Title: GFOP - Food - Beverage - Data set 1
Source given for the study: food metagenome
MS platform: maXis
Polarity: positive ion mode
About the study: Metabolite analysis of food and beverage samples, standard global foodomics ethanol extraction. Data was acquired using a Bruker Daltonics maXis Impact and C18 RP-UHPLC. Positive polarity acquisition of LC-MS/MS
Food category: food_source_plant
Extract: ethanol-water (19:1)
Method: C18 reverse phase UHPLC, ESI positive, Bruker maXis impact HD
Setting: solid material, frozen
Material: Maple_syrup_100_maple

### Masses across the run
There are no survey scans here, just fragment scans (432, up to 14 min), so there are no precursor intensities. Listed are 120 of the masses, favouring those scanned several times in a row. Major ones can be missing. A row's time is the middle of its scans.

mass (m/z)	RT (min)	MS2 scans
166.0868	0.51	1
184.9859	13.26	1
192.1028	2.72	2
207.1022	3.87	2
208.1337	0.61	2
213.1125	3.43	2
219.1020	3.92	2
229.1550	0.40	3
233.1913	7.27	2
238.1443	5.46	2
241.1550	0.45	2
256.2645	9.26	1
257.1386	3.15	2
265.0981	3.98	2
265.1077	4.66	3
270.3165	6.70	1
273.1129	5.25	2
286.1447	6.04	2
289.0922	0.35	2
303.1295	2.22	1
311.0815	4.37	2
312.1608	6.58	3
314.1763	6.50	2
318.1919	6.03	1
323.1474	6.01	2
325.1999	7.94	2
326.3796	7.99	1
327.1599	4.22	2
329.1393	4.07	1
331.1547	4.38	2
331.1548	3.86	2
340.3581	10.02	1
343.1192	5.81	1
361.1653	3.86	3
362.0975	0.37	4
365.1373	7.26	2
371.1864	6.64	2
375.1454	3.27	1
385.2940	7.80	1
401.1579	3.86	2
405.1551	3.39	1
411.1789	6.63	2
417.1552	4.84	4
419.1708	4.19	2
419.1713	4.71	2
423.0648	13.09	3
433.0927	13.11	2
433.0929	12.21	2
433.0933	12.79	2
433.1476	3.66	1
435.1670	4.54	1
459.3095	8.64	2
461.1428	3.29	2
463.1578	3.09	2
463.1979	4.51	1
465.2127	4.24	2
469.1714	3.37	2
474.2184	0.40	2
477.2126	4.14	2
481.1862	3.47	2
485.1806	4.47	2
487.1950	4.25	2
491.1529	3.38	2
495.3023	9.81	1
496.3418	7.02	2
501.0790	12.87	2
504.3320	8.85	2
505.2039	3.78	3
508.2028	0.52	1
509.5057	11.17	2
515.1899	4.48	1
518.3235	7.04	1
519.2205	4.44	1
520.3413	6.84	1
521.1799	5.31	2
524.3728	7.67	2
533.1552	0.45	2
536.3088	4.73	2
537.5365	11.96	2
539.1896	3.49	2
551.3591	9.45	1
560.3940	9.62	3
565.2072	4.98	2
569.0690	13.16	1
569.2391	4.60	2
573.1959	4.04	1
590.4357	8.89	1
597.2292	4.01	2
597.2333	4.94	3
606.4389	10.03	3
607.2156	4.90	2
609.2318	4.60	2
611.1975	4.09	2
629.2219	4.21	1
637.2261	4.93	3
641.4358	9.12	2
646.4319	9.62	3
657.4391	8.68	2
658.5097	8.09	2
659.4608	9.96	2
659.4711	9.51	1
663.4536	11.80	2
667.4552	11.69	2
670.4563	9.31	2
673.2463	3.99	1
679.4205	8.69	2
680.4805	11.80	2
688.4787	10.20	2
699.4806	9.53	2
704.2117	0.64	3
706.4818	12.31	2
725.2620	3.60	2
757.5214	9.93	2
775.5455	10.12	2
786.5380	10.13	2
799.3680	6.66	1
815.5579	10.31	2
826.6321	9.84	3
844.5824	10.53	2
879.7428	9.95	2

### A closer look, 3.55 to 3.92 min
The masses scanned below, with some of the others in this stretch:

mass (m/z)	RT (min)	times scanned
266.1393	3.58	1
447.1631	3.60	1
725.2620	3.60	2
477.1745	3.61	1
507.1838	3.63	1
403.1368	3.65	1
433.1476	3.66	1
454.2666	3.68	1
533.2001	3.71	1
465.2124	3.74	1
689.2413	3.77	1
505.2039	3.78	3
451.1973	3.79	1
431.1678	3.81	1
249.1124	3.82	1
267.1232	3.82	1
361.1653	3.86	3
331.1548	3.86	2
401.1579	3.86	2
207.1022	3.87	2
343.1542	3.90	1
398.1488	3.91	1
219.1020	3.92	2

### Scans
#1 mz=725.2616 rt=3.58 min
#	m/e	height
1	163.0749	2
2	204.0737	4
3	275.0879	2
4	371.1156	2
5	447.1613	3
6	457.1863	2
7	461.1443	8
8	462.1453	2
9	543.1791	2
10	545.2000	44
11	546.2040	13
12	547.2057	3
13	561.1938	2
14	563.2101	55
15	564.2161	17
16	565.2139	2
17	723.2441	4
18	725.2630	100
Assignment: Mass differences fit C6H10O5 to 563.2101, C6H12O6 to 545.2000.

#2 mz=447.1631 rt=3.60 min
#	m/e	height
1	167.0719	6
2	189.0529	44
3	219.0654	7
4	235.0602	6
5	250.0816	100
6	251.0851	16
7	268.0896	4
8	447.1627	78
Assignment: Tentatively COc1cc(C(O)C(CO)Oc2c(OC)cc(CC(O)CO)cc2OC)ccc1O (C21H28O9, [M+Na]+). Class: Dibenzylbutane lignans.
Candidates for C21H28O9 [M+Na]+, with the chance of each:
  COc1cc(C(O)C(CO)Oc2c(OC)cc(CC(O)CO)cc2OC)ccc1O: 0.65
  COc1cc(C(O)C(CO)Oc2c(OC)cc(C(C)O)cc2OC)cc(OC)c1O: 0.07
  something else: 0.28
Fragment ions:
  447.1627 C21H28NaO9+ precursor
  250.0816 C11H15NaO5+•
  235.0602 C12H11O5+
  219.0654 C12H11O4+
  189.0529 C9H10NaO3+
  167.0719 C9H11O3+

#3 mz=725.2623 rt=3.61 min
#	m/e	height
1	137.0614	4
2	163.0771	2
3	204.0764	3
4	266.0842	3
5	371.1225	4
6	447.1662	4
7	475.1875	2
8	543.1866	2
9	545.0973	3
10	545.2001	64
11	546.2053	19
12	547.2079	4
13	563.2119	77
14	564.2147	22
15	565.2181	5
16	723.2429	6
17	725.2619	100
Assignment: Mass differences fit C6H10O5 to 563.2119, C6H12O6 to 545.2001.

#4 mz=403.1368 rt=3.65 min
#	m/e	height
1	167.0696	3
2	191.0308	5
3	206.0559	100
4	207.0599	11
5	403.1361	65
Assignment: Tentatively COc1cc(C(O)C(CO)Oc2c(OC)cc(CO)cc2OC)ccc1O (C19H24O8, [M+Na]+). Class: Dibenzylbutane lignans.
Candidates for C19H24O8 [M+Na]+, with the chance of each:
  COc1cc(C(O)C(CO)Oc2c(OC)cc(CO)cc2OC)ccc1O: 0.55
  something else: 0.45
Fragment ions:
  403.1361 C19H24NaO8+ precursor
  206.0559 C9H11NaO4+•

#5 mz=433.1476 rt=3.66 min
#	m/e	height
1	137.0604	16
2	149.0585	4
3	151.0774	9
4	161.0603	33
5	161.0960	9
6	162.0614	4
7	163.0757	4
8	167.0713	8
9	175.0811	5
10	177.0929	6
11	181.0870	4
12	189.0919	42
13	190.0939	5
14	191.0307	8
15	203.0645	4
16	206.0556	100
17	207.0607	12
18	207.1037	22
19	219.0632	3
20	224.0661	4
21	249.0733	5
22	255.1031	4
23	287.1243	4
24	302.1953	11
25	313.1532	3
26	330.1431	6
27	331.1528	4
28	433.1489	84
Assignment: Best ion formula, uncertain: C20H26NaO9+.
Fragment ions:
  433.1489 C20H26NaO9+ precursor
  206.0556 C9H11NaO4+•
  189.0919 C12H13O2+
  177.0929 C11H13O2+
  167.0713 C9H11O3+
  163.0757 C10H11O2+
  161.0960 C11H13O+
  161.0603 C10H9O2+
  149.0585 C7H10NaO2+
  137.0604 C8H9O2+

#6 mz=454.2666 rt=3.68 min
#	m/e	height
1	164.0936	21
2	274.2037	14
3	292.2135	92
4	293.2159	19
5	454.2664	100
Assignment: Mass differences fit C6H10O5 to 292.2135, C6H12O6 to 274.2037.

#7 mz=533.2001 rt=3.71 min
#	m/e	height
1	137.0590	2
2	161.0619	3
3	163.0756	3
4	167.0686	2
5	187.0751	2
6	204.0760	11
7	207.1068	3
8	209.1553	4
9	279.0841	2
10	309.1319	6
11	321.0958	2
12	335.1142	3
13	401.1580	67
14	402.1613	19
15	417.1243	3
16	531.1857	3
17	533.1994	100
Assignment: [M+Na]+ of C25H34O11; a weak lead is COc1cc(CCCO)ccc1OC(CO)C(O)c1ccc(OC2OCC(O)C(O)C2O)c(OC)c1 or something close to it. Class: Lignan glycosides.
Candidates for C25H34O11 [M+Na]+, with the chance of each:
  COc1cc(CCCO)ccc1OC(CO)C(O)c1ccc(OC2OCC(O)C(O)C2O)c(OC)c1: 0.34
  something else: 0.66
Fragment ions:
  533.1994 C25H34NaO11+ precursor
  401.1580 C20H26NaO7+
  335.1142 C17H19O7+
  309.1319 C14H22NaO6+
  209.1553 C13H21O2+
  204.0760 C10H13NaO3+•
  163.0756 C10H11O2+

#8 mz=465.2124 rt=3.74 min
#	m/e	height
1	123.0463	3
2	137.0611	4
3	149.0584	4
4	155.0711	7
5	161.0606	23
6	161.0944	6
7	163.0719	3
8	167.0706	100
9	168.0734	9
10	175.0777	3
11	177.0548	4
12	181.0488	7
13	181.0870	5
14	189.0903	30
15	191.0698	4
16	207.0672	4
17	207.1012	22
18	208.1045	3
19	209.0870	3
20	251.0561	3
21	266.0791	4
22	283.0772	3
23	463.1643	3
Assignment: Best ion formula, uncertain: C24H33O9+.
Fragment ions:
  207.0672 C11H11O4+
  181.0870 C10H13O3+
  167.0706 C9H11O3+
  161.0606 C10H9O2+
  155.0711 C8H11O3+
  137.0611 C8H9O2+

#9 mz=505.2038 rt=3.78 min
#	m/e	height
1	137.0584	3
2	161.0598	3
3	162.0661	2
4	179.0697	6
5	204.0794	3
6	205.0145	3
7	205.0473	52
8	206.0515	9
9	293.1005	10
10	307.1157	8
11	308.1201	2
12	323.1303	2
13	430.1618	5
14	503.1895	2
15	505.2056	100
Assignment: Ion C24H34NaO10+, likely [M+Na]+ of C24H34O10; structure open.
Candidates for C24H34O10 [M+Na]+, with the chance of each:
  COc1cc(CCCO)ccc1OC(CO)C(O)c1cc(OC)c(OC(CO)CO)c(OC)c1: 0.12
  COc1cc(CCCO)cc(OC(CO)C(O)c2cc(OC)c(OC(CO)CO)c(OC)c2)c1: 0.07
  COc1cc(C(O)C(CO)Oc2c(OC)cc(CCCO)cc2OC)ccc1OC(CO)CO: 0.04
  something else: 0.77
Fragment ions:
  505.2056 C24H34NaO10+ precursor
  307.1157 C14H20NaO6+
  293.1005 C13H18NaO6+
  205.0473 C9H10NaO4+
  179.0697 C8H12NaO3+
  161.0598 C10H9O2+
  137.0584 C6H10NaO2+

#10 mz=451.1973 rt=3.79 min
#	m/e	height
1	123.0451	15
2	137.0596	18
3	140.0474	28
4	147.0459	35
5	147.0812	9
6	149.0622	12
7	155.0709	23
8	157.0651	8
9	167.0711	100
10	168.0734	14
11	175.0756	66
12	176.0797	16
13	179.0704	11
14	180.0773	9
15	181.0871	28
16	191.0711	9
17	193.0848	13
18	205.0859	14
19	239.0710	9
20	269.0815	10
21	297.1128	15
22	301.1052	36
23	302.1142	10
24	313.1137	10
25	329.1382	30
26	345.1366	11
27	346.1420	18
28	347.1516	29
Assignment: Ion C23H31O9+, likely [M+H]+ of C23H30O9; structure open.
Fragment ions:
  347.1516 C19H23O6+
  346.1420 C19H22O6+•
  345.1366 C19H21O6+
  239.0710 C15H11O3+
  191.0711 C11H11O3+
  181.0871 C10H13O3+
  179.0704 C10H11O3+
  175.0756 C11H11O2+
  167.0711 C9H11O3+
  157.0651 C11H9O+
  155.0709 C8H11O3+
  147.0812 C10H11O+
  140.0474 C7H8O3+•
  137.0596 C8H9O2+
  123.0451 C7H7O2+

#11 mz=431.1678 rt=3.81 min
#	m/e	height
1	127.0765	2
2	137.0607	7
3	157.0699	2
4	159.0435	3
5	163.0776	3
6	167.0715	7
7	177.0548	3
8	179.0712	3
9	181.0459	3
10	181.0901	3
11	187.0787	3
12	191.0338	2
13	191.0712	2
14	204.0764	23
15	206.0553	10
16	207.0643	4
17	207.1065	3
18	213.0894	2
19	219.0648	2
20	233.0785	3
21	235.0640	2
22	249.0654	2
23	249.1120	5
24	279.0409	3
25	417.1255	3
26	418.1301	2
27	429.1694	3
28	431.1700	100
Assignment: Small ions: 167.0715 C9H11O3+, 137.0607 C8H9O2+, 127.0765 C7H11O2+.

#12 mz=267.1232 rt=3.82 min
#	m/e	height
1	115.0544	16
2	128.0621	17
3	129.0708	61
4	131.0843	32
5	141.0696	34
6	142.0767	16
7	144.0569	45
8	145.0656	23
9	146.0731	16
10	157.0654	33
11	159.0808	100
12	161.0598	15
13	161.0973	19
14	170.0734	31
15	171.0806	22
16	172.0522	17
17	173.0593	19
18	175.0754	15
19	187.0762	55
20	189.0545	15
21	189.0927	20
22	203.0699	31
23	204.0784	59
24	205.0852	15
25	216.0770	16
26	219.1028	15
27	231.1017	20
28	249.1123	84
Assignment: Ion C14H19O5+, likely [M+H]+ of C14H18O5; structure open.
Fragment ions:
  249.1123 C14H17O4+ (H2O lost)
  231.1017 C14H15O3+ (2 H2O lost)
  219.1028 C13H15O3+ (CH4O2 lost)
  204.0784 C12H12O3+•
  189.0927 C12H13O2+ (C2H6O3 lost)
  187.0762 C12H11O2+
  175.0754 C11H11O2+ (C3H8O3 lost)
  172.0522 C11H8O2+•
  171.0806 C12H11O+
  170.0734 C12H10O+•
  161.0973 C11H13O+
  161.0598 C10H9O2+
  159.0808 C11H11O+
  157.0654 C11H9O+
  146.0731 C10H10O+•
  145.0656 C10H9O+
  144.0569 C10H8O+•
  141.0696 C11H9+
  129.0708 C10H9+
  128.0621 C10H8+•
  115.0544 C9H7+

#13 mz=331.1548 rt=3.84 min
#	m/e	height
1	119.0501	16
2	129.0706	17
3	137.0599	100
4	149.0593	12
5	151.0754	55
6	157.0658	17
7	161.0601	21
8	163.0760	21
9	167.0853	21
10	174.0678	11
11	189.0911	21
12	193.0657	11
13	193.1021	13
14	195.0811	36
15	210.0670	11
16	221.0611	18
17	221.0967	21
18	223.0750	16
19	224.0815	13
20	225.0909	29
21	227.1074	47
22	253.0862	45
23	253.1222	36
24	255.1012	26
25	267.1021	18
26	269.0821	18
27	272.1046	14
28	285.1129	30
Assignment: Ion formula C19H23O5+; adduct and structure open.
Fragment ions:
  285.1129 C17H17O4+ (C2H6O lost)
  272.1046 C16H16O4+•
  269.0821 C16H13O4+
  267.1021 C17H15O3+
  253.0862 C16H13O3+
  227.1074 C15H15O2+
  221.0967 C16H13O+
  195.0811 C14H11O+
  193.1021 C15H13+
  189.0911 C12H13O2+
  174.0678 C11H10O2+•
  163.0760 C10H11O2+
  161.0601 C10H9O2+
  157.0658 C11H9O+
  151.0754 C9H11O2+
  137.0599 C8H9O2+
  129.0706 C10H9+
  119.0501 C8H7O+

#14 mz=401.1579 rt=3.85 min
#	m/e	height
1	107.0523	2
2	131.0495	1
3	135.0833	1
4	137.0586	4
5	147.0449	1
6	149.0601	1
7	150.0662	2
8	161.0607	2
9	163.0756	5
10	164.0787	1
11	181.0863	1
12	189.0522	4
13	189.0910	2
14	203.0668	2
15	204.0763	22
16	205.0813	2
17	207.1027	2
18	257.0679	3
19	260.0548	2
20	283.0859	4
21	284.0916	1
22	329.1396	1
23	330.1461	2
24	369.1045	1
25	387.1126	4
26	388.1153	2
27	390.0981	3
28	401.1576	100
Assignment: Ion formula C20H26NaO7+; adduct and structure open.
Fragment ions:
  401.1576 C20H26NaO7+ precursor
  329.1396 C19H21O5+
  257.0679 C11H13O7+
  207.1027 C12H15O3+
  204.0763 C10H13NaO3+•
  189.0910 C12H13O2+
  181.0863 C10H13O3+
  163.0756 C10H11O2+
  161.0607 C10H9O2+
  149.0601 C9H9O2+
  147.0449 C9H7O2+
  137.0586 C6H10NaO2+
  131.0495 C9H7O+

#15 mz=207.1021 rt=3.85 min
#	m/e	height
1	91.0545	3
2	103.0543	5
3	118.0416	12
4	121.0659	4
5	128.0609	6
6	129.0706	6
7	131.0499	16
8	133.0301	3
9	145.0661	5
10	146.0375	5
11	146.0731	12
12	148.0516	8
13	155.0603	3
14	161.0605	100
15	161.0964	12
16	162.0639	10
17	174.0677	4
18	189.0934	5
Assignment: Ion formula C12H15O3+; adduct and structure open. Class: Benzofurans.
Fragment ions:
  161.0964 C11H13O+ (CH2O2 lost)
  161.0605 C10H9O2+ (C2H6O lost)
  146.0731 C10H10O+•
  145.0661 C10H9O+ (C2H6O2 lost)
  131.0499 C9H7O+ (C3H8O2 lost)
  129.0706 C10H9+ (C2H6O3 lost)
  121.0659 C8H9O+ (C4H6O2 lost)
  118.0416 C8H6O+•
  103.0543 C8H7+

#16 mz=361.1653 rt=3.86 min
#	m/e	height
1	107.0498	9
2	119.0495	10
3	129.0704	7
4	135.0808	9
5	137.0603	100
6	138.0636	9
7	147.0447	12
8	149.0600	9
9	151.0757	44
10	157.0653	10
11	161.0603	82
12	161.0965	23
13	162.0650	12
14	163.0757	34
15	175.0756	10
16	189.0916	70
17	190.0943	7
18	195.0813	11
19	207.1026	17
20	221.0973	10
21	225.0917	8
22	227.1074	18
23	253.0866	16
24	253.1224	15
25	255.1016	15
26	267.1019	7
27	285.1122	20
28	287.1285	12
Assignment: Ion formula C20H25O6+; adduct and structure open.
Fragment ions:
  287.1285 C17H19O4+ (C3H6O2 lost)
  285.1122 C17H17O4+ (C3H8O2 lost)
  267.1019 C17H15O3+
  255.1016 C16H15O3+
  253.1224 C17H17O2+
  227.1074 C15H15O2+
  225.0917 C15H13O2+
  207.1026 C12H15O3+
  195.0813 C14H11O+
  189.0916 C12H13O2+
  175.0756 C11H11O2+
  163.0757 C10H11O2+
  161.0965 C11H13O+
  161.0603 C10H9O2+
  157.0653 C11H9O+
  151.0757 C9H11O2+
  149.0600 C9H9O2+
  147.0447 C9H7O2+
  137.0603 C8H9O2+
  135.0808 C9H11O+
  129.0704 C10H9+
  119.0495 C8H7O+
  107.0498 C7H7O+

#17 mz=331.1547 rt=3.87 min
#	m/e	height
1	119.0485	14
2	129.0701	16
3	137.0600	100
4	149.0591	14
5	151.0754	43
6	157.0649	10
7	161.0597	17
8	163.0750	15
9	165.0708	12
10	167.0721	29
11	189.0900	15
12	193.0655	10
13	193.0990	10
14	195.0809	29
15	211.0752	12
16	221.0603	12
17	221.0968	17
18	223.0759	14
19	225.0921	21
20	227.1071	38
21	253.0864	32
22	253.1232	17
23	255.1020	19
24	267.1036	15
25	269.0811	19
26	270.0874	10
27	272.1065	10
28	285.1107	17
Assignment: Ion formula C19H23O5+; adduct and structure open.
Fragment ions:
  269.0811 C16H13O4+
  267.1036 C17H15O3+
  255.1020 C16H15O3+ (C3H8O2 lost)
  253.1232 C17H17O2+ (C2H6O3 lost)
  253.0864 C16H13O3+
  227.1071 C15H15O2+
  225.0921 C15H13O2+
  221.0968 C16H13O+
  195.0809 C14H11O+
  167.0721 C9H11O3+
  165.0708 C13H9+
  161.0597 C10H9O2+
  157.0649 C11H9O+
  151.0754 C9H11O2+
  137.0600 C8H9O2+
  129.0701 C10H9+

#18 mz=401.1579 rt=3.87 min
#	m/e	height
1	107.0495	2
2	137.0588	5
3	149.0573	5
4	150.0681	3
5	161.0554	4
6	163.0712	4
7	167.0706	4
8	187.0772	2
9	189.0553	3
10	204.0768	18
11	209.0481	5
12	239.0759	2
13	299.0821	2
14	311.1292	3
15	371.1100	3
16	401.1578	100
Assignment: Best ion formula, uncertain: C20H26NaO7+.
Fragment ions:
  401.1578 C20H26NaO7+ precursor
  311.1292 C19H19O4+
  204.0768 C10H13NaO3+•
  189.0553 C11H9O3+
  187.0772 C12H11O2+
  167.0706 C9H11O3+
  150.0681 C9H10O2+•
  149.0573 C7H10NaO2+
  137.0588 C6H10NaO2+
  107.0495 C7H7O+

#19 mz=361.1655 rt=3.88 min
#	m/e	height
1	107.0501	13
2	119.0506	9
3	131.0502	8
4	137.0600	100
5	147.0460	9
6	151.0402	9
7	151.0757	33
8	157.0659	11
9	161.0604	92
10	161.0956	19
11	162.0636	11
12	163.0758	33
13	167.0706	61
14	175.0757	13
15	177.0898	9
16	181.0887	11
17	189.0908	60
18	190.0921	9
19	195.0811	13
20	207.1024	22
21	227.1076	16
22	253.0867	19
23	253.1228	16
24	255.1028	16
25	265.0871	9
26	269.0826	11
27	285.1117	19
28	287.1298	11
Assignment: Ion formula C20H25O6+; adduct and structure open.
Fragment ions:
  287.1298 C17H19O4+ (C3H6O2 lost)
  265.0871 C17H13O3+
  255.1028 C16H15O3+
  253.1228 C17H17O2+
  227.1076 C15H15O2+
  207.1024 C12H15O3+
  195.0811 C14H11O+
  175.0757 C11H11O2+
  167.0706 C9H11O3+
  163.0758 C10H11O2+
  161.0604 C10H9O2+
  157.0659 C11H9O+
  151.0757 C9H11O2+
  151.0402 C8H7O3+
  137.0600 C8H9O2+
  131.0502 C9H7O+
  119.0506 C8H7O+
  107.0501 C7H7O+

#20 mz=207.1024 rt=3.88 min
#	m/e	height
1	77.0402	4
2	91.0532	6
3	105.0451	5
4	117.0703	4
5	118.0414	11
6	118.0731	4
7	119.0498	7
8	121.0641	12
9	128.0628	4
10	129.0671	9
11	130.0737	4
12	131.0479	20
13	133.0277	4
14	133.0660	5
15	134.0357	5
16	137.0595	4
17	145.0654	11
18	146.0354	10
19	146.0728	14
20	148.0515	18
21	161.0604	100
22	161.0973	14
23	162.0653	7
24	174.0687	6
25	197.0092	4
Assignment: Ion C12H15O3+, likely [M+H]+ of C12H14O3; structure open.
Candidates for C12H14O3 [M+H]+, with the chance of each:
  ethyl P-methoxycinnamate, CCOC(=O)C=Cc1ccc(OC)cc1: 0.27
  COc1ccc(C=CC(=O)CCO)cc1 (in silico): 0.04
  something else: 0.69
Fragment ions:
  161.0973 C11H13O+ (CH2O2 lost)
  161.0604 C10H9O2+ (C2H6O lost)
  146.0728 C10H10O+•
  145.0654 C10H9O+ (C2H6O2 lost)
  137.0595 C8H9O2+ (C4H6O lost)
  133.0660 C9H9O+ (C3H6O2 lost)
  119.0498 C8H7O+ (C4H8O2 lost)
  118.0414 C8H6O+•

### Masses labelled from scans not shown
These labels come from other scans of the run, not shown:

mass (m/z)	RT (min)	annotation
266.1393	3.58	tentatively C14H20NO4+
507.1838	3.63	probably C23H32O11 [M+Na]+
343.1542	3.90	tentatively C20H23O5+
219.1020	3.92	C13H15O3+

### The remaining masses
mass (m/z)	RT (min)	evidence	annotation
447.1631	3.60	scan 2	tentatively COc1cc(C(O)C(CO)Oc2c(OC)cc(CC(O)CO)cc2OC)ccc1O, C21H28O9 [M+Na]+
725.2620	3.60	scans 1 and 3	no label
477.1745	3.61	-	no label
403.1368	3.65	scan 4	tentatively COc1cc(C(O)C(CO)Oc2c(OC)cc(CO)cc2OC)ccc1O, C19H24O8 [M+Na]+
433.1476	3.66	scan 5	tentatively C20H26NaO9+
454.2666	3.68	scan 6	no label
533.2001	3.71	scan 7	tentatively COc1cc(CCCO)ccc1OC(CO)C(O)c1ccc(OC2OCC(O)C(O)C2O)c(OC)c1 or an isomer, C25H34O11 [M+Na]+
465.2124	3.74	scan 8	tentatively C24H33O9+
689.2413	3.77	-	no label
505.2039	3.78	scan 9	probably C24H34O10 [M+Na]+
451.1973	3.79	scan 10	probably C23H30O9 [M+H]+
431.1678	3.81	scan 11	no label
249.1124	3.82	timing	probably [M+H-H2O]+ of the molecule that gives 267.1232 (C14H18O5)
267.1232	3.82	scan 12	probably C14H18O5 [M+H]+
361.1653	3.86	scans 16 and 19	C20H25O6+
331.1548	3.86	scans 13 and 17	C19H23O5+
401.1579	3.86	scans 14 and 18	C20H26NaO7+
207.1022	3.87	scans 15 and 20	probably C12H14O3 [M+H]+
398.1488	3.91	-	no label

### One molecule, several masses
- At 3.82 min, 2 masses probably come from one molecule, C14H18O5: 267.1232 [M+H]+ and 249.1124 [M+H-H2O]+.